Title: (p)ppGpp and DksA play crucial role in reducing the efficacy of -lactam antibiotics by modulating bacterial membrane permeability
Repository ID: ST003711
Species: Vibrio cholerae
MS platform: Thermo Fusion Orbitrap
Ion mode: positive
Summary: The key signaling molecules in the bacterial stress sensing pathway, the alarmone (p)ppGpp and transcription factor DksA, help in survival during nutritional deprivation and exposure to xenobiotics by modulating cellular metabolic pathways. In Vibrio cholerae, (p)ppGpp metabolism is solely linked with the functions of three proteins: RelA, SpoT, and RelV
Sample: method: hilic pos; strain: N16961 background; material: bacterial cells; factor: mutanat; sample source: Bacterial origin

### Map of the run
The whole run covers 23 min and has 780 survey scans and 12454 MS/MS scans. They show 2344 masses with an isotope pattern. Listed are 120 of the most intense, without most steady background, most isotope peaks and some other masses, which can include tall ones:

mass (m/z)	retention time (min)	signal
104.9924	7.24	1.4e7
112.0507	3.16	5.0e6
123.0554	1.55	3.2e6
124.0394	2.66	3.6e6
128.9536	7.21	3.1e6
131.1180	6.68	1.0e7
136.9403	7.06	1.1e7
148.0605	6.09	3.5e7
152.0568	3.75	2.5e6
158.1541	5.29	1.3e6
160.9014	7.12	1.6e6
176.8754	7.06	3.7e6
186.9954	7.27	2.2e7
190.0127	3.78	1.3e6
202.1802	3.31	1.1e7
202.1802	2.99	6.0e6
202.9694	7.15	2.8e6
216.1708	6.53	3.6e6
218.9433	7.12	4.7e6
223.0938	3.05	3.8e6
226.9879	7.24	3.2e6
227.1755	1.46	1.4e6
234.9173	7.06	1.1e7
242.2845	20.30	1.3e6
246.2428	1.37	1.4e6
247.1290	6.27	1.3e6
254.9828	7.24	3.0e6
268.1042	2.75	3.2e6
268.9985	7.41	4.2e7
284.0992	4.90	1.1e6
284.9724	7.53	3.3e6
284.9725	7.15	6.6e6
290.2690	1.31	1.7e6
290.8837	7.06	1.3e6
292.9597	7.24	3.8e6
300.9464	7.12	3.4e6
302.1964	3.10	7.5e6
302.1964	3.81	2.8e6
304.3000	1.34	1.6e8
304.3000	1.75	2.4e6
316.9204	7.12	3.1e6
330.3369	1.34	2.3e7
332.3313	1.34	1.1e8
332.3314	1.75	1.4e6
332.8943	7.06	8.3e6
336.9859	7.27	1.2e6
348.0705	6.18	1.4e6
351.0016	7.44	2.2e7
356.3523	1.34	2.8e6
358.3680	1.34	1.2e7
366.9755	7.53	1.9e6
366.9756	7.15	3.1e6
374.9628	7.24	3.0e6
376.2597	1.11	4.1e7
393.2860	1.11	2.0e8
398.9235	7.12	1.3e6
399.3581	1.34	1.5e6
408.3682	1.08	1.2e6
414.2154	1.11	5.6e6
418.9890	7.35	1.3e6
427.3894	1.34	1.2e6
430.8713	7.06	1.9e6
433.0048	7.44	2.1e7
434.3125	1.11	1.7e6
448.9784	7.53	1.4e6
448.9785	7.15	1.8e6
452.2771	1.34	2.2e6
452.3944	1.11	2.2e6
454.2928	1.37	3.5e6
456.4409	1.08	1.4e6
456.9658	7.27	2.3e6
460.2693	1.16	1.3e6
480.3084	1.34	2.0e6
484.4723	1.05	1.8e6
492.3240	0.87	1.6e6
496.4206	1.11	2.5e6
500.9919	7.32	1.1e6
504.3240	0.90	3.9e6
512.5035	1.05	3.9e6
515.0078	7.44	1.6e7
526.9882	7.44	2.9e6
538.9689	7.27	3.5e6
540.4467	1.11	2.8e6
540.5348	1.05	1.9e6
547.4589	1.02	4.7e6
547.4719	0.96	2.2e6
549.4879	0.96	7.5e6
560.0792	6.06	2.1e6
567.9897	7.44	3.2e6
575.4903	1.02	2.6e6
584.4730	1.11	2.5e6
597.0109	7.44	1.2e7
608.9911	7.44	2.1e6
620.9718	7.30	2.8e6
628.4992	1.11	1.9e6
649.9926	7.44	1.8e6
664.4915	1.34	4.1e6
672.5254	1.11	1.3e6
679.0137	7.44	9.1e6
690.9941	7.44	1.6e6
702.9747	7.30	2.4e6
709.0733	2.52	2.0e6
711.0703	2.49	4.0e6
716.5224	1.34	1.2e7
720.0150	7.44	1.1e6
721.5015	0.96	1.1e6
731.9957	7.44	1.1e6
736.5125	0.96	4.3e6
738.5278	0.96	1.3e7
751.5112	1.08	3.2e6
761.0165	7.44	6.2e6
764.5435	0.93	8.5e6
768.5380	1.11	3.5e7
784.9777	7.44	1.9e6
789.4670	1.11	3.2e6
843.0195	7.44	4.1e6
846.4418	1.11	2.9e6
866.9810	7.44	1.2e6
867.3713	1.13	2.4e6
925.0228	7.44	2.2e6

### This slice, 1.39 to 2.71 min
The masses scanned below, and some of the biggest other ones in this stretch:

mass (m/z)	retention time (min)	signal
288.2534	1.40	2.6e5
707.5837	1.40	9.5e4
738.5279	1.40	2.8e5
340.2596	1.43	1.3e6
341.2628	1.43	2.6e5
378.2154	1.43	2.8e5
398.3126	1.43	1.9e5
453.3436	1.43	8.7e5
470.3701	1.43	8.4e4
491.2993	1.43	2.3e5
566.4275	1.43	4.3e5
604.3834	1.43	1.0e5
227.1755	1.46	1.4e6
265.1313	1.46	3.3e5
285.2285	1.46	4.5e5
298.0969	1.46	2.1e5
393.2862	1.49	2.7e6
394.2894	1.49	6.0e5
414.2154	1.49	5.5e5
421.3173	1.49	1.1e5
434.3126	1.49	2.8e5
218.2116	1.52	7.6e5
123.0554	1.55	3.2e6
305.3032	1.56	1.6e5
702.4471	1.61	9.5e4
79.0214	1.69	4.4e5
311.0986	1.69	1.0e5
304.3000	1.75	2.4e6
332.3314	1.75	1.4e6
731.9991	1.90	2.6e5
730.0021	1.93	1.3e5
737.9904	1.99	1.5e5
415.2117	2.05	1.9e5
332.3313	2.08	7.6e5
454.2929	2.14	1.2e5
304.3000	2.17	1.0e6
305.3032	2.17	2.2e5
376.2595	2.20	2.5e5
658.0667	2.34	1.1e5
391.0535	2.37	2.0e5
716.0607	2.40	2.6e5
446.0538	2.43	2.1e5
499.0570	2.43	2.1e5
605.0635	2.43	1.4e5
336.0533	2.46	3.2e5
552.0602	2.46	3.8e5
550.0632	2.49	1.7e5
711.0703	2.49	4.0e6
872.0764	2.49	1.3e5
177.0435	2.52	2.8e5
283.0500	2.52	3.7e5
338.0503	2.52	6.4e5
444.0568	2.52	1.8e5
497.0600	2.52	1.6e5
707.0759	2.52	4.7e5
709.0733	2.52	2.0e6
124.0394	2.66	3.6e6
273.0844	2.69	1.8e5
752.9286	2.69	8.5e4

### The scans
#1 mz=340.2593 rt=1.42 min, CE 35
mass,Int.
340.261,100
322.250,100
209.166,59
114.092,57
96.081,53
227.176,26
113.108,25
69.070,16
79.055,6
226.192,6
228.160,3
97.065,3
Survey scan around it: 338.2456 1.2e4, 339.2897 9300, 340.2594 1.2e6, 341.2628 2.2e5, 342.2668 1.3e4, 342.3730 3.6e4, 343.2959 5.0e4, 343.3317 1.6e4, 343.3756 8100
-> Ion formula C18H34N3O3+; adduct and structure open. Confidence 0.99. Class: Lactams.
Fragment ions:
  340.261: precursor
  322.250: C18H32N3O2+ loss of H2O
  227.176: C12H23N2O2+
  226.192: C12H24N3O+
  209.166: C12H21N2O+
  114.092: C6H12NO+
  113.108: C6H13N2+
  96.081: C6H10N+
  79.055: C6H7+
  69.070: C5H9+

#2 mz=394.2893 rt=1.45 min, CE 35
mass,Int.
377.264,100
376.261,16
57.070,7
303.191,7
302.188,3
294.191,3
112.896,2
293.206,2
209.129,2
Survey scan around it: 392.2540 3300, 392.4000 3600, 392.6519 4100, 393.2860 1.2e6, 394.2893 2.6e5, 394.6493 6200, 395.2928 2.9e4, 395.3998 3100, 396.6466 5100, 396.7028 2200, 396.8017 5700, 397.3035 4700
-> Ion formula probably C21H37N4O3+. The selected precursor is its M+1 isotope peak.

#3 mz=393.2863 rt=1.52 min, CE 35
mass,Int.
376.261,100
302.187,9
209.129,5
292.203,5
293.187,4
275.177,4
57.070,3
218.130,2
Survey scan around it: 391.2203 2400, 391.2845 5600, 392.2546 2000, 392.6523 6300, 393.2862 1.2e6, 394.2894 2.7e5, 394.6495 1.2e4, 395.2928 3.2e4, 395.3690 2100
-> [M+NH4]+ of C21H33N3O3; best candidate, uncertain: CC(C)(C)C(=O)Nc1cc(NC(=O)C(C)(C)C)cc(NC(=O)C(C)(C)C)c1. Confidence 0.66.
Chance of each structure for C21H33N3O3 [M+NH4]+:
  CC(C)(C)C(=O)Nc1cc(NC(=O)C(C)(C)C)cc(NC(=O)C(C)(C)C)c1: 0.66
  N-[3,5-bis(2-methylbutanoylamino)phenyl]-2-methylbutanamide, CCC(C)C(=O)Nc1cc(NC(=O)C(C)CC)cc(NC(=O)C(C)CC)c1: 0.05
  none of these: 0.29
Fragment ions:
  376.261: C21H34N3O3+ loss of NH3
  293.187: C16H25N2O3+
  292.203: C16H26N3O2+
  209.129: C11H17N2O2+

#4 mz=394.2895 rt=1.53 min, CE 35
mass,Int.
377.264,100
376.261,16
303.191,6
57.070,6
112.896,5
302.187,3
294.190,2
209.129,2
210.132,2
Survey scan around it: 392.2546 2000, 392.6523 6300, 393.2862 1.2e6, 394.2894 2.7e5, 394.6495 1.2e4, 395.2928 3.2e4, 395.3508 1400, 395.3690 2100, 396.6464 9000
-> Ion formula probably C21H37N4O3+. The selected precursor is its M+1 isotope peak.

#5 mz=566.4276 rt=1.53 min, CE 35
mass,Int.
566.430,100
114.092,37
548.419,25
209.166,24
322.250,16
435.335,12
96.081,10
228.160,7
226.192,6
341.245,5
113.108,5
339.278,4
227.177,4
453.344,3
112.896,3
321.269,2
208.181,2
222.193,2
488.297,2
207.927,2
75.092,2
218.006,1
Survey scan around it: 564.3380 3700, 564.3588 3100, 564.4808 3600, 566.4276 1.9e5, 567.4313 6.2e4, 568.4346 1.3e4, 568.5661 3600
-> [M+H]+ of C30H55N5O5; best candidate, uncertain: O=C1CCCCCNC(=O)CCCCCNC(=O)CCCCCNC(=O)CCCCCNC(=O)CCCCCN1. Confidence 0.58.
Chance of each structure for C30H55N5O5 [M+H]+:
  O=C1CCCCCNC(=O)CCCCCNC(=O)CCCCCNC(=O)CCCCCNC(=O)CCCCCN1: 0.58
  none of these: 0.42
Fragment ions:
  566.430: precursor
  548.419: C30H54N5O4+ loss of H2O
  453.344: C24H45N4O4+
  435.335: C24H43N4O3+
  341.245: C18H33N2O4+
  339.278: C18H35N4O2+
  322.250: C18H32N3O2+
  228.160: C12H22NO3+
  227.177: C12H23N2O2+
  226.192: C12H24N3O+
  222.193: C8H24N5O2+
  209.166: C12H21N2O+
  208.181: C12H22N3+
  114.092: C6H12NO+
  113.108: C6H13N2+
  96.081: C6H10N+
  75.092: C3H11N2+

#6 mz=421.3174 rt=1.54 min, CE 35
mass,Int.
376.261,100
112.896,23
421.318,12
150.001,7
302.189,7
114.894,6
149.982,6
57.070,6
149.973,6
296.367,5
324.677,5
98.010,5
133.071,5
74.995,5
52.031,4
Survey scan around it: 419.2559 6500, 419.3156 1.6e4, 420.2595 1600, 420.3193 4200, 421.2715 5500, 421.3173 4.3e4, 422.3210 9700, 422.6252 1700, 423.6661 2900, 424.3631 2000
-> Mass differences fit C2H7N to 376.261. Formula candidates: C23H41N4O3+, score 0.17. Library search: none.

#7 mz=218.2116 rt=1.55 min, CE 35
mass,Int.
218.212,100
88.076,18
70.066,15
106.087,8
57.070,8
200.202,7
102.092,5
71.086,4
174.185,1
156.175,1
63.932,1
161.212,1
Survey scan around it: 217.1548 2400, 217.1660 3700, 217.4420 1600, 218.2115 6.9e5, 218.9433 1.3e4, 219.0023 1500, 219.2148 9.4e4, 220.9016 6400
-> [M+H]+ of C12H27NO2; best candidate, uncertain: 2-[2-hydroxyethyl(octyl)amino]ethanol, CCCCCCCCN(CCO)CCO. Confidence 0.60. Class: Organonitrogen compounds.
Chance of each structure:
  2-[2-hydroxyethyl(octyl)amino]ethanol, CCCCCCCCN(CCO)CCO as [M+H]+: 0.60
  Dodecanoic acid, CCCCCCCCCCCC(=O)O as [M+NH4]+: 0.07
  none of these: 0.33
Fragment ions:
  218.212: precursor
  200.202: C12H26NO+ loss of H2O
  174.185: C10H24NO+ loss of C2H4O
  156.175: C10H22N+ loss of C2H6O2
  106.087: C4H12NO2+
  102.092: C5H12NO+
  88.076: C4H10NO+
  71.086: C5H11+
  70.066: C4H8N+
  57.070: C4H9+

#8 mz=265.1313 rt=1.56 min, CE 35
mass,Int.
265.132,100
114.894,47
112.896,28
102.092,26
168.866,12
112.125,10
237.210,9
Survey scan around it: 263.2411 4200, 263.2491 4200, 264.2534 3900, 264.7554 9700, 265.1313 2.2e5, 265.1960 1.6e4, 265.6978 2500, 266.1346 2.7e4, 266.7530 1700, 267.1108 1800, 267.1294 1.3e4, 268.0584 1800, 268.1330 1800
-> Ion formula C12H22KN2O2+; adduct and structure open. Another ion of the same compound would help confirm this.

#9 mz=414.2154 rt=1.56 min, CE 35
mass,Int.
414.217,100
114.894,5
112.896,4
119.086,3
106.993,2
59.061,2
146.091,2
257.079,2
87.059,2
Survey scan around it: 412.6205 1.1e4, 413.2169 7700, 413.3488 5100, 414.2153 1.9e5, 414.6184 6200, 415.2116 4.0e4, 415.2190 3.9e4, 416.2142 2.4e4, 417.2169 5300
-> Ion formula probably C21H33KN3O3+. Another ion of the same compound would help confirm this.

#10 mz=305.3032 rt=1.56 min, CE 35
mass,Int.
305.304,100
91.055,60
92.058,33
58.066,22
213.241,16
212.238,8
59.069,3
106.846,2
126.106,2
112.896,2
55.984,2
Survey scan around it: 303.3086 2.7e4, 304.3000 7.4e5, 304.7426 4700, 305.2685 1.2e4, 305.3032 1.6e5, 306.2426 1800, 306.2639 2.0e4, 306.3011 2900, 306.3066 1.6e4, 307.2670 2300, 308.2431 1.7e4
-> [M]+ of C21H38N; probably Benzododecinium, CCCCCCCCCCCC[N+](C)(C)Cc1ccccc1 or a near isomer. Confidence 0.89. Class: Benzene and substituted derivatives. The selected precursor is its M+1 isotope peak.

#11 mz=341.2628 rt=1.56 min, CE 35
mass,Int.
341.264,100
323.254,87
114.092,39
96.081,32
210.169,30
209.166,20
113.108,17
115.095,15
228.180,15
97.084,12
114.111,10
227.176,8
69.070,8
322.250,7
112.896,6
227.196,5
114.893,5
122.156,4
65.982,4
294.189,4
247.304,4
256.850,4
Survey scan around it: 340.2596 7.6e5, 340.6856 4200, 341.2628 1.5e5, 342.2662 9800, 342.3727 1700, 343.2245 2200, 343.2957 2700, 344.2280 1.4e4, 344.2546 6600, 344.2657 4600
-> Ion formula C18H34N3O3+; adduct and structure open. The selected precursor is its M+1 isotope peak.

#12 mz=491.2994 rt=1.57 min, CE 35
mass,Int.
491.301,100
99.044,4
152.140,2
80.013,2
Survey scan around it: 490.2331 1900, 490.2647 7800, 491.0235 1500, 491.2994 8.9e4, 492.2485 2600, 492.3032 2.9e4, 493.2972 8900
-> Elutes with scan 8, and the two masses fit one molecule, C12H22N2O2, as [M+K]+ there and [2M+K]+ here. Going by this scan only: Likely O=C1CCCCCNC(=O)CCCCCNC(=O)CCCCCNC(=O)CCCCCN1 (C24H44N4O4, [M+K]+). Confidence 0.73. Class: Lactams. Another ion of the same compound would help confirm this.
Fragment ions:
  491.301: precursor
  99.044: C5H7O2+
  80.013: C4H2NO+

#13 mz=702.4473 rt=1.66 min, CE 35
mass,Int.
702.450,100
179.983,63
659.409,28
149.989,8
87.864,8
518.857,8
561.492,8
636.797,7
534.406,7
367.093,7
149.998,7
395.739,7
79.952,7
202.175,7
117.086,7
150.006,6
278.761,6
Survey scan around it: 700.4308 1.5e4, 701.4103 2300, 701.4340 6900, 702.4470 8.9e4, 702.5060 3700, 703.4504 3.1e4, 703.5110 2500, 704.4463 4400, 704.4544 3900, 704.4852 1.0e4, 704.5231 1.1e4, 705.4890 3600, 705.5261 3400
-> Probably PE 30:0, C35H70NO8P, as [M+K]+. Another ion of the same compound would help confirm this. Confidence 0.84.
Fragment ions:
  702.450: precursor
  659.409: C33H65KO8P+ loss of C2H5N
  367.093: C12H25KO8P+
  179.983: C2H8KNO4P+

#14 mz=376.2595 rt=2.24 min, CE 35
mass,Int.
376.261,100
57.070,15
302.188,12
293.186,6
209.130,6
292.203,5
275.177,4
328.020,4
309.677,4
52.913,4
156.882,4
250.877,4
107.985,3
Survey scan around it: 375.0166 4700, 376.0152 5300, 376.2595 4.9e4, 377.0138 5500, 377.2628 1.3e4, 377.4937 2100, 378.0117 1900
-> Likely CC(C)(C)C(=O)Nc1cc(NC(=O)C(C)(C)C)cc(NC(=O)C(C)(C)C)c1 (C21H33N3O3, [M+H]+). Confidence 0.71.
Chance of each structure for C21H33N3O3 [M+H]+:
  CC(C)(C)C(=O)Nc1cc(NC(=O)C(C)(C)C)cc(NC(=O)C(C)(C)C)c1: 0.71
  none of these: 0.29
Fragment ions:
  376.261: precursor
  302.188: C17H24N3O2+ loss of C4H10O
  292.203: C16H26N3O2+ loss of C5H8O
  275.177: C16H23N2O2+
  209.130: C11H17N2O2+
  57.070: C4H9+

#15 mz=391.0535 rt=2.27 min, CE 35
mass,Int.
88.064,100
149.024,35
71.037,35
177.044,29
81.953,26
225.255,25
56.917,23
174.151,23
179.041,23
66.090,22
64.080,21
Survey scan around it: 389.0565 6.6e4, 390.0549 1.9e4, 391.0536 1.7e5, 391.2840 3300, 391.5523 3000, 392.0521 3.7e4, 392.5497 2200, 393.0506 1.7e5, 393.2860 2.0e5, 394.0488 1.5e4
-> Formula candidates: C16H15N4O4S2+, score 0.22. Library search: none.

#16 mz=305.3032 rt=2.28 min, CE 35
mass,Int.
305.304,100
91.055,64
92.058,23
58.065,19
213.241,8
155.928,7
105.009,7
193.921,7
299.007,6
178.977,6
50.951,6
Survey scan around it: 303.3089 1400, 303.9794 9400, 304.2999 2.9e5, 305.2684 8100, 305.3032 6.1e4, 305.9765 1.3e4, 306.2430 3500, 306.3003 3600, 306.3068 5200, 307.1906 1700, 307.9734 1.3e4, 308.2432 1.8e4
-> Ion formula C21H38N+; adduct and structure open. Confidence 0.96. Class: Benzene and substituted derivatives. The selected precursor is its M+1 isotope peak.

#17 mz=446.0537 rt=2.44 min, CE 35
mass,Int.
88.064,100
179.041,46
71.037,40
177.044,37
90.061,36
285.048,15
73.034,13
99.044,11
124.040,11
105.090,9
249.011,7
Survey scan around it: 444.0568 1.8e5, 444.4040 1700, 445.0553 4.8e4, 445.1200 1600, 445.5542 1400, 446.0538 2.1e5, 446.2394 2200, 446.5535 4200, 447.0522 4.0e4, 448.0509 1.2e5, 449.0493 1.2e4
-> No formula scored well. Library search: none.

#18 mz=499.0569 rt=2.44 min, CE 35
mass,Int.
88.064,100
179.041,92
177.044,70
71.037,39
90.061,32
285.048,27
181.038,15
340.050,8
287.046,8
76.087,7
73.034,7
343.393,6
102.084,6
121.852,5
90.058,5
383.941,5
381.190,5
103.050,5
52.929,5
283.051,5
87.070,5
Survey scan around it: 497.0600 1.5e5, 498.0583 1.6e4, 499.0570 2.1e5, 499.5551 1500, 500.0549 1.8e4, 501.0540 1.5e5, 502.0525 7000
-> No formula scored well. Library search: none.

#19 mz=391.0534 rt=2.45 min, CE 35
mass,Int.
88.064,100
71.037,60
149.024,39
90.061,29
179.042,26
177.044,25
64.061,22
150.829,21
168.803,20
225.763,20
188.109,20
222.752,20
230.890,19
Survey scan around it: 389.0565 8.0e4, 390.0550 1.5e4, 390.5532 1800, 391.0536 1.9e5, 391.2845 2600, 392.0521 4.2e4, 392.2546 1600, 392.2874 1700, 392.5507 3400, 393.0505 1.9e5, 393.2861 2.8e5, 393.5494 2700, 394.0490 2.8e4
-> Formula candidates: C16H15N4O4S2+, score 0.26. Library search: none.

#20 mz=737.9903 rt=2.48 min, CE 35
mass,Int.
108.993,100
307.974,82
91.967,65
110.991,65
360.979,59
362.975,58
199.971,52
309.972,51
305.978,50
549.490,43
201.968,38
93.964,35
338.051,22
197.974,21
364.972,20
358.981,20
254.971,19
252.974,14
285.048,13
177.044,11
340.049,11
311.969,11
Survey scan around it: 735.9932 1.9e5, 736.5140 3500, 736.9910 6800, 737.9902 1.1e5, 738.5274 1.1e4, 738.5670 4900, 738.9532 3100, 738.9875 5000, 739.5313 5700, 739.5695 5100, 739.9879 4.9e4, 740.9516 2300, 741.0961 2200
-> No formula scored well. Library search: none.

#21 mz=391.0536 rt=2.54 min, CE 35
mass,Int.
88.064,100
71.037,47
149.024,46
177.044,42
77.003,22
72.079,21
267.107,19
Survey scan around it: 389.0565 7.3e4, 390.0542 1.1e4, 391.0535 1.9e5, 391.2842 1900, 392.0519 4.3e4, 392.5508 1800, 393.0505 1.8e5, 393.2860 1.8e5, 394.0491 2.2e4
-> Formula candidates: C13H16N2O10P+, score 0.64. Top candidate: [M+H]+ of C13H15N2O10P. Under C13H16N2O10P+: assigned product ions: 177.044 C5H10N2O3P+, 149.024 C8H5O3+. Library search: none.

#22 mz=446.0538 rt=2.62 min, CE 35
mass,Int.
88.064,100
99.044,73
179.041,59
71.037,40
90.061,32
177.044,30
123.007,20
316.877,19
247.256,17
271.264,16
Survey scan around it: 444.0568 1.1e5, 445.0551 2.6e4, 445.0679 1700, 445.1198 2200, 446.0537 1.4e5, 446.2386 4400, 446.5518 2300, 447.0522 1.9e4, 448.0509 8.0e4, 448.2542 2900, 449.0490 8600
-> No formula scored well. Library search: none.

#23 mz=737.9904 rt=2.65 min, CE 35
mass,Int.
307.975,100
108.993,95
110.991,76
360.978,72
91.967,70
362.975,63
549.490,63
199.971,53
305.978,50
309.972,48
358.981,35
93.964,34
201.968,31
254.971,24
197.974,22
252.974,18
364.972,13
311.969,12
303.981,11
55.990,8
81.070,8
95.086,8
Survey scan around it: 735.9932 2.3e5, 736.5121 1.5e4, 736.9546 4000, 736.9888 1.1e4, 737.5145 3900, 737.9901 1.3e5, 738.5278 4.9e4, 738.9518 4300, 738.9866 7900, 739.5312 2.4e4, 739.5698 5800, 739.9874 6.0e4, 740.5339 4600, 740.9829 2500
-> No formula scored well. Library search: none.

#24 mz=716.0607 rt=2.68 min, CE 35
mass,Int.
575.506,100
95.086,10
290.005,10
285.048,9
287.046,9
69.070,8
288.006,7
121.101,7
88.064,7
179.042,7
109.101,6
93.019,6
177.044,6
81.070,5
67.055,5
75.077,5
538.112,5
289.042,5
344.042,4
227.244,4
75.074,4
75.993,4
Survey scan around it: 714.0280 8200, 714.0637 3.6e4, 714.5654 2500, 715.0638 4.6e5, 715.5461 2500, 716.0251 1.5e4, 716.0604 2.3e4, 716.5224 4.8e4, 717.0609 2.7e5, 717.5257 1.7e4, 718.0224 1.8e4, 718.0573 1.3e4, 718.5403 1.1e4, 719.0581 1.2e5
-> No formula scored well. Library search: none. The spectrum may be mixed.

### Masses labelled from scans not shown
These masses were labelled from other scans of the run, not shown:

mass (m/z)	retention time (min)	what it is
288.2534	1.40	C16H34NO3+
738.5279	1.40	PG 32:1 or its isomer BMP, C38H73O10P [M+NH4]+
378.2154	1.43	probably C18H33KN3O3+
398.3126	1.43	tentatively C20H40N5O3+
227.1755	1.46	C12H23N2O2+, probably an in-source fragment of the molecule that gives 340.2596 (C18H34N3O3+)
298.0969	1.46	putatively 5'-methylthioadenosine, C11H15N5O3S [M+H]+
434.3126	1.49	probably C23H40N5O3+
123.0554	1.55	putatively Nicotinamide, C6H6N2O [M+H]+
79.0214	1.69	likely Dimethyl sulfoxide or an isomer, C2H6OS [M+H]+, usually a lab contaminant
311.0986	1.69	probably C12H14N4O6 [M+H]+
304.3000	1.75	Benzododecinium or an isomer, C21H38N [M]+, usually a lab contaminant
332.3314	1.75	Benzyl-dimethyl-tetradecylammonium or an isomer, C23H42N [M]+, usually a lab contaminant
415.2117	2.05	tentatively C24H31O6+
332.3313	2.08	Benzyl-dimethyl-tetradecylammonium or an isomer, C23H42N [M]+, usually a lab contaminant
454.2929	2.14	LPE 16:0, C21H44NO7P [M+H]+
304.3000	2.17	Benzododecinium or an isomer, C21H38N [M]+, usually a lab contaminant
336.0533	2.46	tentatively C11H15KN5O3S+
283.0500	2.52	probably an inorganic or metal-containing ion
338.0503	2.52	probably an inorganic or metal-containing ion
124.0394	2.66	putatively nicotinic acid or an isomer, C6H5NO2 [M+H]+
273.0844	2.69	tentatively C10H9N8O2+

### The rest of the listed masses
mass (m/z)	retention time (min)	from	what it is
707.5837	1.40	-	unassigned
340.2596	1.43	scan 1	C18H34N3O3+
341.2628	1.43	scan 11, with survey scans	probably an isotope peak of 340.2596
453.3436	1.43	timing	probably [M+H]+ of the molecule that gives 491.2993 (likely O=C1CCCCCNC(=O)CCCCCNC(=O)CCCCCNC(=O)CCCCCN1), usually a lab contaminant
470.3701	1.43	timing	probably [M+NH4]+ of the molecule that gives 491.2993 (likely O=C1CCCCCNC(=O)CCCCCNC(=O)CCCCCNC(=O)CCCCCN1), usually a lab contaminant
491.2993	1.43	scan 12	likely O=C1CCCCCNC(=O)CCCCCNC(=O)CCCCCNC(=O)CCCCCN1, C24H44N4O4 [M+K]+, usually a lab contaminant
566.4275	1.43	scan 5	tentatively O=C1CCCCCNC(=O)CCCCCNC(=O)CCCCCNC(=O)CCCCCNC(=O)CCCCCN1, C30H55N5O5 [M+H]+, usually a lab contaminant
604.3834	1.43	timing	probably [M+K]+ of the molecule that gives 566.4275 (C30H55N5O5), usually a lab contaminant
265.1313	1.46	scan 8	probably C12H22KN2O2+
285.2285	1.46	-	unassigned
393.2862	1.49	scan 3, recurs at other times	tentatively CC(C)(C)C(=O)Nc1cc(NC(=O)C(C)(C)C)cc(NC(=O)C(C)(C)C)c1, C21H33N3O3 [M+NH4]+, usually a lab contaminant (perhaps background, or a peak's tail)
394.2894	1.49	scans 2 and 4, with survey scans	probably an isotope peak of 393.2862
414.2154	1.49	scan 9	tentatively C21H33KN3O3+
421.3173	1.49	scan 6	unassigned
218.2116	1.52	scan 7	tentatively 2-[2-hydroxyethyl(octyl)amino]ethanol, C12H27NO2 [M+H]+, usually a lab contaminant
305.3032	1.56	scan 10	perhaps an isotope peak of C21H38N+
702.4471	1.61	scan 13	likely PE 30:0, C35H70NO8P [M+K]+
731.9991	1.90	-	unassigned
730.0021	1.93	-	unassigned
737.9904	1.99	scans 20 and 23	unassigned
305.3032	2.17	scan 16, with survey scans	probably an isotope peak of 304.3000
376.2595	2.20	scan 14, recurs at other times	likely CC(C)(C)C(=O)Nc1cc(NC(=O)C(C)(C)C)cc(NC(=O)C(C)(C)C)c1, C21H33N3O3 [M+H]+, usually a lab contaminant (perhaps background, or a peak's tail)
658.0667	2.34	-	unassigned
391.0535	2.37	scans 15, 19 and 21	unassigned
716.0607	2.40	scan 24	unassigned
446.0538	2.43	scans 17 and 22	unassigned
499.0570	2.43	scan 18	unassigned
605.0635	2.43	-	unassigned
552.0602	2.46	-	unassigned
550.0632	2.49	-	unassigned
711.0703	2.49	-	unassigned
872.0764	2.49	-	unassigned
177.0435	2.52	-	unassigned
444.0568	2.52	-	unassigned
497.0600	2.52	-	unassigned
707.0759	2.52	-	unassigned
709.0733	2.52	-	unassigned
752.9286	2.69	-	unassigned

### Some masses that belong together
- At 1.43 min, 3 masses probably come from one molecule, likely O=C1CCCCCNC(=O)CCCCCNC(=O)CCCCCNC(=O)CCCCCN1 (C24H44N4O4), usually a lab contaminant: 491.2993 [M+K]+, 453.3436 [M+H]+ and 470.3701 [M+NH4]+.
- At 1.43 min, 2 masses probably come from one molecule, tentatively O=C1CCCCCNC(=O)CCCCCNC(=O)CCCCCNC(=O)CCCCCNC(=O)CCCCCN1 (C30H55N5O5), usually a lab contaminant: 566.4275 [M+H]+ and 604.3834 [M+K]+.